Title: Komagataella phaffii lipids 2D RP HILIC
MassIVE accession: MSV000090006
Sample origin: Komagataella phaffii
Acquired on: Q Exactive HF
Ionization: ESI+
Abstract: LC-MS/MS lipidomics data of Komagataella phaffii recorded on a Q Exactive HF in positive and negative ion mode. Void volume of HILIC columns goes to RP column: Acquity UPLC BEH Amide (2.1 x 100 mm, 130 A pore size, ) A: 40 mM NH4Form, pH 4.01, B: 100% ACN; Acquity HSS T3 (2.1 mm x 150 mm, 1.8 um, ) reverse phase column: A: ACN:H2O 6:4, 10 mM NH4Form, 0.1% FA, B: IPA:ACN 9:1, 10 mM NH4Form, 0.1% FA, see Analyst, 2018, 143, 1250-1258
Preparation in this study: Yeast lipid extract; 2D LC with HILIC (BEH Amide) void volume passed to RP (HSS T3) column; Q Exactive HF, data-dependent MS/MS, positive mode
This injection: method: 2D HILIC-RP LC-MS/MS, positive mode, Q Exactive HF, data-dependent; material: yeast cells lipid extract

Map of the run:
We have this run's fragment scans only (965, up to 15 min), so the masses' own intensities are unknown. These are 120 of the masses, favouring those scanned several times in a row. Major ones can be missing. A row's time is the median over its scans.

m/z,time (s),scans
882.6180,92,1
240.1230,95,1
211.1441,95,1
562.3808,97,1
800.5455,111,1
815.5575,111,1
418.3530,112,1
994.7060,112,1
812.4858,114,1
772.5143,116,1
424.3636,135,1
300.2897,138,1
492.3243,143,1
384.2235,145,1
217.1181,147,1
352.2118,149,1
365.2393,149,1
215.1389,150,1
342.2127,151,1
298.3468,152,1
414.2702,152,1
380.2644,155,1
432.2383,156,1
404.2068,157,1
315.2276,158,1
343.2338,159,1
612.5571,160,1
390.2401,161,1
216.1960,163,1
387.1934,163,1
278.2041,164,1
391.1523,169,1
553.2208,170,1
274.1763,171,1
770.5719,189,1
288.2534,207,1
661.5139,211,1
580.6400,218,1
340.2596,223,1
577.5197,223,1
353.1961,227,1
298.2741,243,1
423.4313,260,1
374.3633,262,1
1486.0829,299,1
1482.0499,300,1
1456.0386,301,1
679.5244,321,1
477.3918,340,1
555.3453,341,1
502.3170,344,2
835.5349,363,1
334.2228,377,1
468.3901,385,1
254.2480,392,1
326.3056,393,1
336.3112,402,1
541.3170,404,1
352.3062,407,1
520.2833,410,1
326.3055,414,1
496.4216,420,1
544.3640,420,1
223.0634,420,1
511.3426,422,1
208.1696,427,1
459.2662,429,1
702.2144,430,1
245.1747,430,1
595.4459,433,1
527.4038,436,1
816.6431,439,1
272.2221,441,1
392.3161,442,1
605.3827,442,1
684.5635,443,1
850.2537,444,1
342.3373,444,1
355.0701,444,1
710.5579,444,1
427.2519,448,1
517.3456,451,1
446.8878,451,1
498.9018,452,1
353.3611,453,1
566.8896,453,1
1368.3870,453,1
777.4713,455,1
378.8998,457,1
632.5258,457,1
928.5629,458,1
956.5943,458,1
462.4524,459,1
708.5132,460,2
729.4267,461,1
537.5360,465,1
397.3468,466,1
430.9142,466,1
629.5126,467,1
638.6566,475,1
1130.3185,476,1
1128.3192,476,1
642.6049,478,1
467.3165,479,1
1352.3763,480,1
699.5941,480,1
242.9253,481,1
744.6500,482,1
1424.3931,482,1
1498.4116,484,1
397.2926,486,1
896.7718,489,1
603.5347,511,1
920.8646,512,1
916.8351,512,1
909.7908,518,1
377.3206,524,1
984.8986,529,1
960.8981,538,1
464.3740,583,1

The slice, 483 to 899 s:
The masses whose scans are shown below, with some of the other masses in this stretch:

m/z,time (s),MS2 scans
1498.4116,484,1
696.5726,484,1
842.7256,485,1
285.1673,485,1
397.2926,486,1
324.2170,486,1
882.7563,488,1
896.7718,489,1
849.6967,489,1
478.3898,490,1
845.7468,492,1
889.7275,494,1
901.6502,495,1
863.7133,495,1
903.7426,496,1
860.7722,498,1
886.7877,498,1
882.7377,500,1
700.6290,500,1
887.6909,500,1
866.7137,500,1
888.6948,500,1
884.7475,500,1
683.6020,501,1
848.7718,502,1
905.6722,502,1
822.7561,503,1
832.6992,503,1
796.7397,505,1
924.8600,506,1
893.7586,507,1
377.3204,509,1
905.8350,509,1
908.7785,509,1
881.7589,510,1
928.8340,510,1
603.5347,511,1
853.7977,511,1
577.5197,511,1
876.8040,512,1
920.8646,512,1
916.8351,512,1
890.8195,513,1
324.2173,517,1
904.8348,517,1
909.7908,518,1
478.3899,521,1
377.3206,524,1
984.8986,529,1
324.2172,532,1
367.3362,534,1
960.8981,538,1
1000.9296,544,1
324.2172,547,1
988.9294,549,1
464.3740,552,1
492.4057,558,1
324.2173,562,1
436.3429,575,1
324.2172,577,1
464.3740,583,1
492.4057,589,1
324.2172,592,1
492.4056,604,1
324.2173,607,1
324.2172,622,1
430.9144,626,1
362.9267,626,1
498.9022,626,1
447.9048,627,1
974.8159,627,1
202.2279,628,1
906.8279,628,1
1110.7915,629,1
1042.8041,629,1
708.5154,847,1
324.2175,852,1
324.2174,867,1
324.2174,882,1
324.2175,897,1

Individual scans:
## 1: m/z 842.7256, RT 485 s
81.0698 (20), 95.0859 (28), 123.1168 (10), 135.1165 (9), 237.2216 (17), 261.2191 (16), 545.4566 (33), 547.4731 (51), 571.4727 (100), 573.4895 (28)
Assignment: Lipid: TG 50:5 (C53H92O6, [M+NH4]+). Sum composition; the individual chains are not resolved.
Assigned peaks:
81.0698 C6H9+
95.0859 C7H11+
123.1168 C9H15+
135.1165 C10H15+
237.2216 C16H29O+
545.4566 C35H61O4+
547.4731 C35H63O4+
571.4727 C37H63O4+
573.4895 C37H65O4+

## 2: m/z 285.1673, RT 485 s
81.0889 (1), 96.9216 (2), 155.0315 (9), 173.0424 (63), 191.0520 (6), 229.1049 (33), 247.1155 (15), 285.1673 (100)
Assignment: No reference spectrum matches. Ranked ion formulas (unconfirmed): C13H26NaO5+, score 0.10. Mass differences fit C4H8 to 229.1049.

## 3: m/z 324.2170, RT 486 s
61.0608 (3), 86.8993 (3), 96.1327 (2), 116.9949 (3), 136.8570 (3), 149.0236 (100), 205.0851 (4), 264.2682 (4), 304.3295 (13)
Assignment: The ion is C18H30NO4+.
Assigned peaks:
149.0236 C8H5O3+

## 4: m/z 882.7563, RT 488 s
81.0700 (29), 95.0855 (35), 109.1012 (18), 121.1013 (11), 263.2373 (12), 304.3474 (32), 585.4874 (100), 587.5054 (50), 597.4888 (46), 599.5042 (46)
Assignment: Level 3: TG 53:6 | C56H96O6 | [M+NH4]+. Only the total of carbons and double bonds is known.
Assigned peaks:
81.0700 C6H9+
95.0855 C7H11+
109.1012 C8H13+
121.1013 C9H13+
263.2373 C18H31O+
585.4874 C38H65O4+
587.5054 C38H67O4+
597.4888 C39H65O4+
599.5042 C39H67O4+

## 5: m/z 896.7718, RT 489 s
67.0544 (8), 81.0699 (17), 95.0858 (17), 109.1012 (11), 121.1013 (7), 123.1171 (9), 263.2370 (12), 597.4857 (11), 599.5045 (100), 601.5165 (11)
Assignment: Lipid: TG 54:6 (C57H98O6, [M+NH4]+).
Assigned peaks:
67.0544 C5H7+
81.0699 C6H9+
95.0858 C7H11+
109.1012 C8H13+
121.1013 C9H13+
123.1171 C9H15+
263.2370 C18H31O+
597.4857 C39H65O4+
599.5045 C39H67O4+

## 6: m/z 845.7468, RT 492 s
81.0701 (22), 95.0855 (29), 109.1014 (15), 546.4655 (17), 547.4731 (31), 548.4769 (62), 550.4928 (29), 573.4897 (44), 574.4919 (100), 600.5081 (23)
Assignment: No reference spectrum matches. No formula scored well. By mass alone: 109.1014 C8H13+, 95.0855 C7H11+, 81.0701 C6H9+.

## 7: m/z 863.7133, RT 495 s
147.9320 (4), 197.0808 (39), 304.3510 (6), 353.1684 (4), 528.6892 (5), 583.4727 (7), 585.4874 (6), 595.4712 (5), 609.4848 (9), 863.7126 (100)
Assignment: C56H95O6+; most likely C56H94O6 as [M+H]+. No structure assigned. Likely class: Glycerolipids.
Assigned peaks:
197.0808 C10H13O4+
583.4727 C38H63O4+
585.4874 C38H65O4+
595.4712 C39H63O4+
863.7126 C56H95O6+ (precursor)

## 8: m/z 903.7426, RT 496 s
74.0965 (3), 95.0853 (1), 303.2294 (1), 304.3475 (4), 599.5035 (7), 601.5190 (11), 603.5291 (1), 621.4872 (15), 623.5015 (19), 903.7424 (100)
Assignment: C57H100NaO6+; most likely C57H100O6 as [M+Na]+. No structure assigned. Likely class: Glycerolipids.
Assigned peaks:
95.0853 C7H11+
303.2294 C18H32NaO2+
903.7424 C57H100NaO6+ (precursor)

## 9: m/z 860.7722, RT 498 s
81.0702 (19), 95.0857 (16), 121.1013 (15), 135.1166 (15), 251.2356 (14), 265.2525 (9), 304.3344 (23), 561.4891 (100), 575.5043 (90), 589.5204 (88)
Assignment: Level 3: TG 51:3 | C54H98O6 | [M+NH4]+.
Assigned peaks:
81.0702 C6H9+
95.0857 C7H11+
121.1013 C9H13+
135.1166 C10H15+
265.2525 C18H33O+
561.4891 C36H65O4+
575.5043 C37H67O4+
589.5204 C38H69O4+

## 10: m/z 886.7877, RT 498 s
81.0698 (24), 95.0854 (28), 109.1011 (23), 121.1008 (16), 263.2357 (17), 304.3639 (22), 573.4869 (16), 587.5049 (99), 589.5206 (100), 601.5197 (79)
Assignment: Lipid: TG 53:4 (C56H100O6, [M+NH4]+). Sum composition; the individual chains are not resolved.
Assigned peaks:
81.0698 C6H9+
95.0854 C7H11+
109.1011 C8H13+
121.1008 C9H13+
573.4869 C37H65O4+
587.5049 C38H67O4+
589.5206 C38H69O4+
601.5197 C39H69O4+

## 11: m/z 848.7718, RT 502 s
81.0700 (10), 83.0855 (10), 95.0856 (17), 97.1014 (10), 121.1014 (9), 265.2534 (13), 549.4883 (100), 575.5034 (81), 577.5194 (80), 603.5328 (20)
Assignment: triacylglycerol; TG 50:2; C53H98O6; [M+NH4]+.
Assigned peaks:
81.0700 C6H9+
83.0855 C6H11+
95.0856 C7H11+
97.1014 C7H13+
121.1014 C9H13+
265.2534 C18H33O+
549.4883 C35H65O4+
575.5034 C37H67O4+
577.5194 C37H69O4+
603.5328 C39H71O4+

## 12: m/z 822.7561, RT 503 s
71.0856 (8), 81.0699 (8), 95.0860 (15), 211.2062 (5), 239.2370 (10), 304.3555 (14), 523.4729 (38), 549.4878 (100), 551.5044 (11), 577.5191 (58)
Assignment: triacylglycerol; TG 48:1; C51H96O6; [M+NH4]+. Only the total of carbons and double bonds is known.
Assigned peaks:
71.0856 C5H11+
81.0699 C6H9+
95.0860 C7H11+
211.2062 C14H27O+
239.2370 C16H31O+
523.4729 C33H63O4+
549.4878 C35H65O4+
551.5044 C35H67O4+
577.5191 C37H69O4+

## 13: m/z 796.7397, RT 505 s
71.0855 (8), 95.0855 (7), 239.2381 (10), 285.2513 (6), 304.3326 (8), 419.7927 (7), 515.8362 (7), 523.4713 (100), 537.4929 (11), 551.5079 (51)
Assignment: [M+NH4]+ of TG 46:0, C49H94O6 (rule-based lipid annotation). Sum composition; the individual chains are not resolved.
Assigned peaks:
71.0855 C5H11+
95.0855 C7H11+
239.2381 C16H31O+
523.4713 C33H63O4+

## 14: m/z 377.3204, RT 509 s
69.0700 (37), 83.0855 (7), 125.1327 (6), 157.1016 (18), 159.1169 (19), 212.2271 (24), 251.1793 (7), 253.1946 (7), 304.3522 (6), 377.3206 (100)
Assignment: The ion is C28H41+.
Assigned peaks:
69.0700 C5H9+
83.0855 C6H11+
125.1327 C9H17+
157.1016 C12H13+
159.1169 C12H15+
251.1793 C19H23+
253.1946 C19H25+
377.3206 C28H41+ (precursor)

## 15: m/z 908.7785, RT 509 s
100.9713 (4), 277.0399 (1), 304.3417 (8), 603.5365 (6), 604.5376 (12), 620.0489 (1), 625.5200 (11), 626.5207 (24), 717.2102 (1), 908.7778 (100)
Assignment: Tentative composition C59H103O6+. The selected precursor is its M+1 isotope peak.

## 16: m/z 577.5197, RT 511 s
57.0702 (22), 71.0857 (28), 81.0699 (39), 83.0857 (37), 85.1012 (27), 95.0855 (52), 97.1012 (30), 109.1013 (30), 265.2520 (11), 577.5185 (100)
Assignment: The ion is C37H69O4+.
Assigned peaks:
57.0702 C4H9+
71.0857 C5H11+
81.0699 C6H9+
83.0857 C6H11+
85.1012 C6H13+
95.0855 C7H11+
97.1012 C7H13+
109.1013 C8H13+
265.2520 C18H33O+
577.5185 C37H69O4+ (precursor)

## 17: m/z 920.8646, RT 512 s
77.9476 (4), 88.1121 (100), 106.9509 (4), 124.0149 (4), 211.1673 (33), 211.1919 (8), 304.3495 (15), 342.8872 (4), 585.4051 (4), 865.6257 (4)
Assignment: Tentative composition C58H114NO6+.

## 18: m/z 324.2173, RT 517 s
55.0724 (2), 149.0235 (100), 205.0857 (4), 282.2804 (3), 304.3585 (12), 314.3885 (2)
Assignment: The ion is C18H30NO4+.
Assigned peaks:
149.0235 C8H5O3+

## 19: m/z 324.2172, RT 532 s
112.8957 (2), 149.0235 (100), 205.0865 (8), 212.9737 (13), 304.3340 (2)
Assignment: The ion is C18H30NO4+.
Assigned peaks:
149.0235 C8H5O3+

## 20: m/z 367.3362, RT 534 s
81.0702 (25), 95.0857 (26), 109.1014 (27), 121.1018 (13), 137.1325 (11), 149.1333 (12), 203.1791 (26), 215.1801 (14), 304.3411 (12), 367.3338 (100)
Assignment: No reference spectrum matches. Ranked ion formulas (unconfirmed): C27H43+, score 0.78. If C27H43+: assigned product ions: 215.1801 C16H23+, 203.1791 C15H23+, 149.1333 C11H17+, 137.1325 C10H17+, 121.1018 C9H13+, 109.1014 C8H13+, 95.0857 C7H11+, 81.0702 C6H9+.

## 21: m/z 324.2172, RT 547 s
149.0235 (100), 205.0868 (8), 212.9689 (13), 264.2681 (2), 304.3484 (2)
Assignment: The ion is C18H30NO4+.
Assigned peaks:
149.0235 C8H5O3+

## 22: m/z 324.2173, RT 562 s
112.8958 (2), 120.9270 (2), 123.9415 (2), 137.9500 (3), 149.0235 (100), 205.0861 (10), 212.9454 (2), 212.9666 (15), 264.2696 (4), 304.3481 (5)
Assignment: The ion is C18H30NO4+. Likely class: Benzene and substituted derivatives.
Assigned peaks:
149.0235 C8H5O3+

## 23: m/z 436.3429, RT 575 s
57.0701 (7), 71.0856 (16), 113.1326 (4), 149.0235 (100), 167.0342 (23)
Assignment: C26H46NO4+; most likely C26H42O4 as [M+NH4]+. No structure assigned. Likely class: Benzene and substituted derivatives.
Candidates for C26H42O4 [M+NH4]+, with the chance of each:
Dinonyl phthalate, CCCCCCCCCOC(=O)c1ccccc1C(=O)OCCCCCCCCC (0.11)
Octyl decyl phthalate, CCCCCCCCCCOC(=O)c1ccccc1C(=O)OCCCCCCCC (0.05)
1-O-heptyl 2-O-undecyl benzene-1,2-dicarboxylate, CCCCCCCCCCCOC(=O)c1ccccc1C(=O)OCCCCCCC (0.04)
bis(2-ethylheptyl) benzene-1,2-dicarboxylate, CCCCCC(CC)COC(=O)c1ccccc1C(=O)OCC(CC)CCCCC (0.03)
other (0.77)
Assigned peaks:
57.0701 C4H9+
71.0856 C5H11+
149.0235 C8H5O3+
167.0342 C8H7O4+

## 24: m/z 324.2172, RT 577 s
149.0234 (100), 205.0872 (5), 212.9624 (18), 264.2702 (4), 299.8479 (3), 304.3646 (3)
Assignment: The ion is C18H30NO4+.
Assigned peaks:
149.0234 C8H5O3+

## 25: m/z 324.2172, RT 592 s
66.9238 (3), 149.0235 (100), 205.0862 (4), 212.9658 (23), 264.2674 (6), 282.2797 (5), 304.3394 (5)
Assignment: The ion is C18H30NO4+. Likely class: Benzene and substituted derivatives.
Assigned peaks:
149.0235 C8H5O3+

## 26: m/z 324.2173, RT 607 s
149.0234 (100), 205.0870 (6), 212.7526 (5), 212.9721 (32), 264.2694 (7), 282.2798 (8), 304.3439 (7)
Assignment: The ion is C18H30NO4+.
Assigned peaks:
149.0234 C8H5O3+

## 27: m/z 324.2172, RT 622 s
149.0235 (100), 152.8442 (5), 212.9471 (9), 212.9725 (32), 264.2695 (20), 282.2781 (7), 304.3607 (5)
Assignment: The ion is C18H30NO4+.
Assigned peaks:
149.0235 C8H5O3+

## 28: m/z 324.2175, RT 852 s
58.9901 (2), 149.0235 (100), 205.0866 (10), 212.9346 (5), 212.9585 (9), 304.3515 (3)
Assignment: The ion is C18H30NO4+.
Candidates for C18H26O4 [M+NH4]+, with the chance of each:
Dipentyl phthalate, CCCCCOC(=O)c1ccccc1C(=O)OCCCCC (0.11)
other (0.89)
Assigned peaks:
149.0235 C8H5O3+

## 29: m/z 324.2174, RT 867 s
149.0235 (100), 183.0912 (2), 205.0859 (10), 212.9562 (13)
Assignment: The ion is C18H30NO4+.
Assigned peaks:
149.0235 C8H5O3+

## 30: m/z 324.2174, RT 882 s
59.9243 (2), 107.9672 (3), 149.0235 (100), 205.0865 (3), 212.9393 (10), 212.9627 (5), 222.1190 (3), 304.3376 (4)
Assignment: The ion is C18H30NO4+.
Assigned peaks:
149.0235 C8H5O3+

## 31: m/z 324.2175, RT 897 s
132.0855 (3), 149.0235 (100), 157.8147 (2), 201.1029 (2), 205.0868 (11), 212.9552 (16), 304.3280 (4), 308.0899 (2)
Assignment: The ion is C18H30NO4+.
Assigned peaks:
149.0235 C8H5O3+

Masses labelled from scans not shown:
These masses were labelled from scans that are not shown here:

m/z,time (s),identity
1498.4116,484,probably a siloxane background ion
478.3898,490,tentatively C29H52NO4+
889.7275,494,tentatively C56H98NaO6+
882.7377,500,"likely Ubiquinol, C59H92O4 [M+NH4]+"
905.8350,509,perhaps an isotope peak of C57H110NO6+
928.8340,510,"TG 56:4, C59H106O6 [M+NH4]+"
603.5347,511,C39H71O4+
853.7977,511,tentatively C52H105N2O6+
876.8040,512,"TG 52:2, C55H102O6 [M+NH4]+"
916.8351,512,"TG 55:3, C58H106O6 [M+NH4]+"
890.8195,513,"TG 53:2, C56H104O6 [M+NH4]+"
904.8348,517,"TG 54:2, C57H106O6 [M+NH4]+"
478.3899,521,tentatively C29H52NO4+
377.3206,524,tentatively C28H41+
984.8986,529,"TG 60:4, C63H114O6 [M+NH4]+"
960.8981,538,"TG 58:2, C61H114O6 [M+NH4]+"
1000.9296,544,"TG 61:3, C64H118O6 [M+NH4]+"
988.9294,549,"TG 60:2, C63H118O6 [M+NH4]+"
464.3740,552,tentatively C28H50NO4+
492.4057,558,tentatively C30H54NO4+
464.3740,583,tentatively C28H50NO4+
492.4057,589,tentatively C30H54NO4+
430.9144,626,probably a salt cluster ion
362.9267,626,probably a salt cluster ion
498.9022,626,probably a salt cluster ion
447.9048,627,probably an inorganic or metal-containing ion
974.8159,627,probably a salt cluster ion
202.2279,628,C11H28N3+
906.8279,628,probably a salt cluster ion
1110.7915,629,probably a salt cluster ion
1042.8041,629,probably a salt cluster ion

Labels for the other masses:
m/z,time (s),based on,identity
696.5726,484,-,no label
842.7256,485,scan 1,"TG 50:5, C53H92O6 [M+NH4]+"
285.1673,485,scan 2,no label
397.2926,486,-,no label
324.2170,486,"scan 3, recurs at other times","C18H30NO4+ (perhaps background, or a peak's tail)"
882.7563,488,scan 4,"TG 53:6, C56H96O6 [M+NH4]+"
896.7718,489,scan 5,"TG 54:6, C57H98O6 [M+NH4]+"
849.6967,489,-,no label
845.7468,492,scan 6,no label
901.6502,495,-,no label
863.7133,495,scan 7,probably C56H94O6 [M+H]+
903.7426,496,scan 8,probably C57H100O6 [M+Na]+
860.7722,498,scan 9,"TG 51:3, C54H98O6 [M+NH4]+"
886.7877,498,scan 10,"TG 53:4, C56H100O6 [M+NH4]+"
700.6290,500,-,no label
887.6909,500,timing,probably [M+Na]+ of the molecule that gives 882.7377 (likely Ubiquinol)
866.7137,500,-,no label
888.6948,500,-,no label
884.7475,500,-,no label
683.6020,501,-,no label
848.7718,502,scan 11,"TG 50:2, C53H98O6 [M+NH4]+"
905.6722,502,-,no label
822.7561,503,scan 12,"TG 48:1, C51H96O6 [M+NH4]+"
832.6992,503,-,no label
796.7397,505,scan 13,"TG 46:0, C49H94O6 [M+NH4]+"
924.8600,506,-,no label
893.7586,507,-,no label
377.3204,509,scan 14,C28H41+
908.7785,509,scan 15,perhaps an isotope peak of C59H103O6+
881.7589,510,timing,probably [M+Na]+ of the molecule that gives 876.8040 (TG 52:2)
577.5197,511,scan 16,C37H69O4+
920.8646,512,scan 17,tentatively C58H114NO6+
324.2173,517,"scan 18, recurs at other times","C18H30NO4+ (perhaps background, or a peak's tail)"
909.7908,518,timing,probably [M+Na]+ of the molecule that gives 904.8348 (TG 54:2)
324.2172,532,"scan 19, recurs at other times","C18H30NO4+ (perhaps background, or a peak's tail)"
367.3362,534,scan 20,no label
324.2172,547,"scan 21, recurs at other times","C18H30NO4+ (perhaps background, or a peak's tail)"
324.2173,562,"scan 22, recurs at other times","C18H30NO4+ (perhaps background, or a peak's tail)"
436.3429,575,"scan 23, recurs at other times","probably C26H42O4 [M+NH4]+ (perhaps background, or a peak's tail)"
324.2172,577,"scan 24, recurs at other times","C18H30NO4+ (perhaps background, or a peak's tail)"
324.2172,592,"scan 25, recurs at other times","C18H30NO4+ (perhaps background, or a peak's tail)"
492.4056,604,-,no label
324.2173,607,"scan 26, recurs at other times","C18H30NO4+ (perhaps background, or a peak's tail)"
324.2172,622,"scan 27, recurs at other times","C18H30NO4+ (perhaps background, or a peak's tail)"
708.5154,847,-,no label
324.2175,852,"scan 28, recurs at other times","C18H30NO4+ (perhaps background, or a peak's tail)"
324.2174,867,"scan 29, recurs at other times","C18H30NO4+ (perhaps background, or a peak's tail)"
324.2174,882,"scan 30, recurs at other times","C18H30NO4+ (perhaps background, or a peak's tail)"
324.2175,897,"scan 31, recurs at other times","C18H30NO4+ (perhaps background, or a peak's tail)"

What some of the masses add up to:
- At 500 s, 2 masses probably come from one molecule, likely Ubiquinol (C59H92O4): 882.7377 [M+NH4]+ and 887.6909 [M+Na]+.
- At 512 s, 2 masses probably come from one molecule, TG 52:2 (C55H102O6): 876.8040 [M+NH4]+ and 881.7589 [M+Na]+.
- At 517 s, 2 masses probably come from one molecule, TG 54:2 (C57H106O6): 904.8348 [M+NH4]+ and 909.7908 [M+Na]+.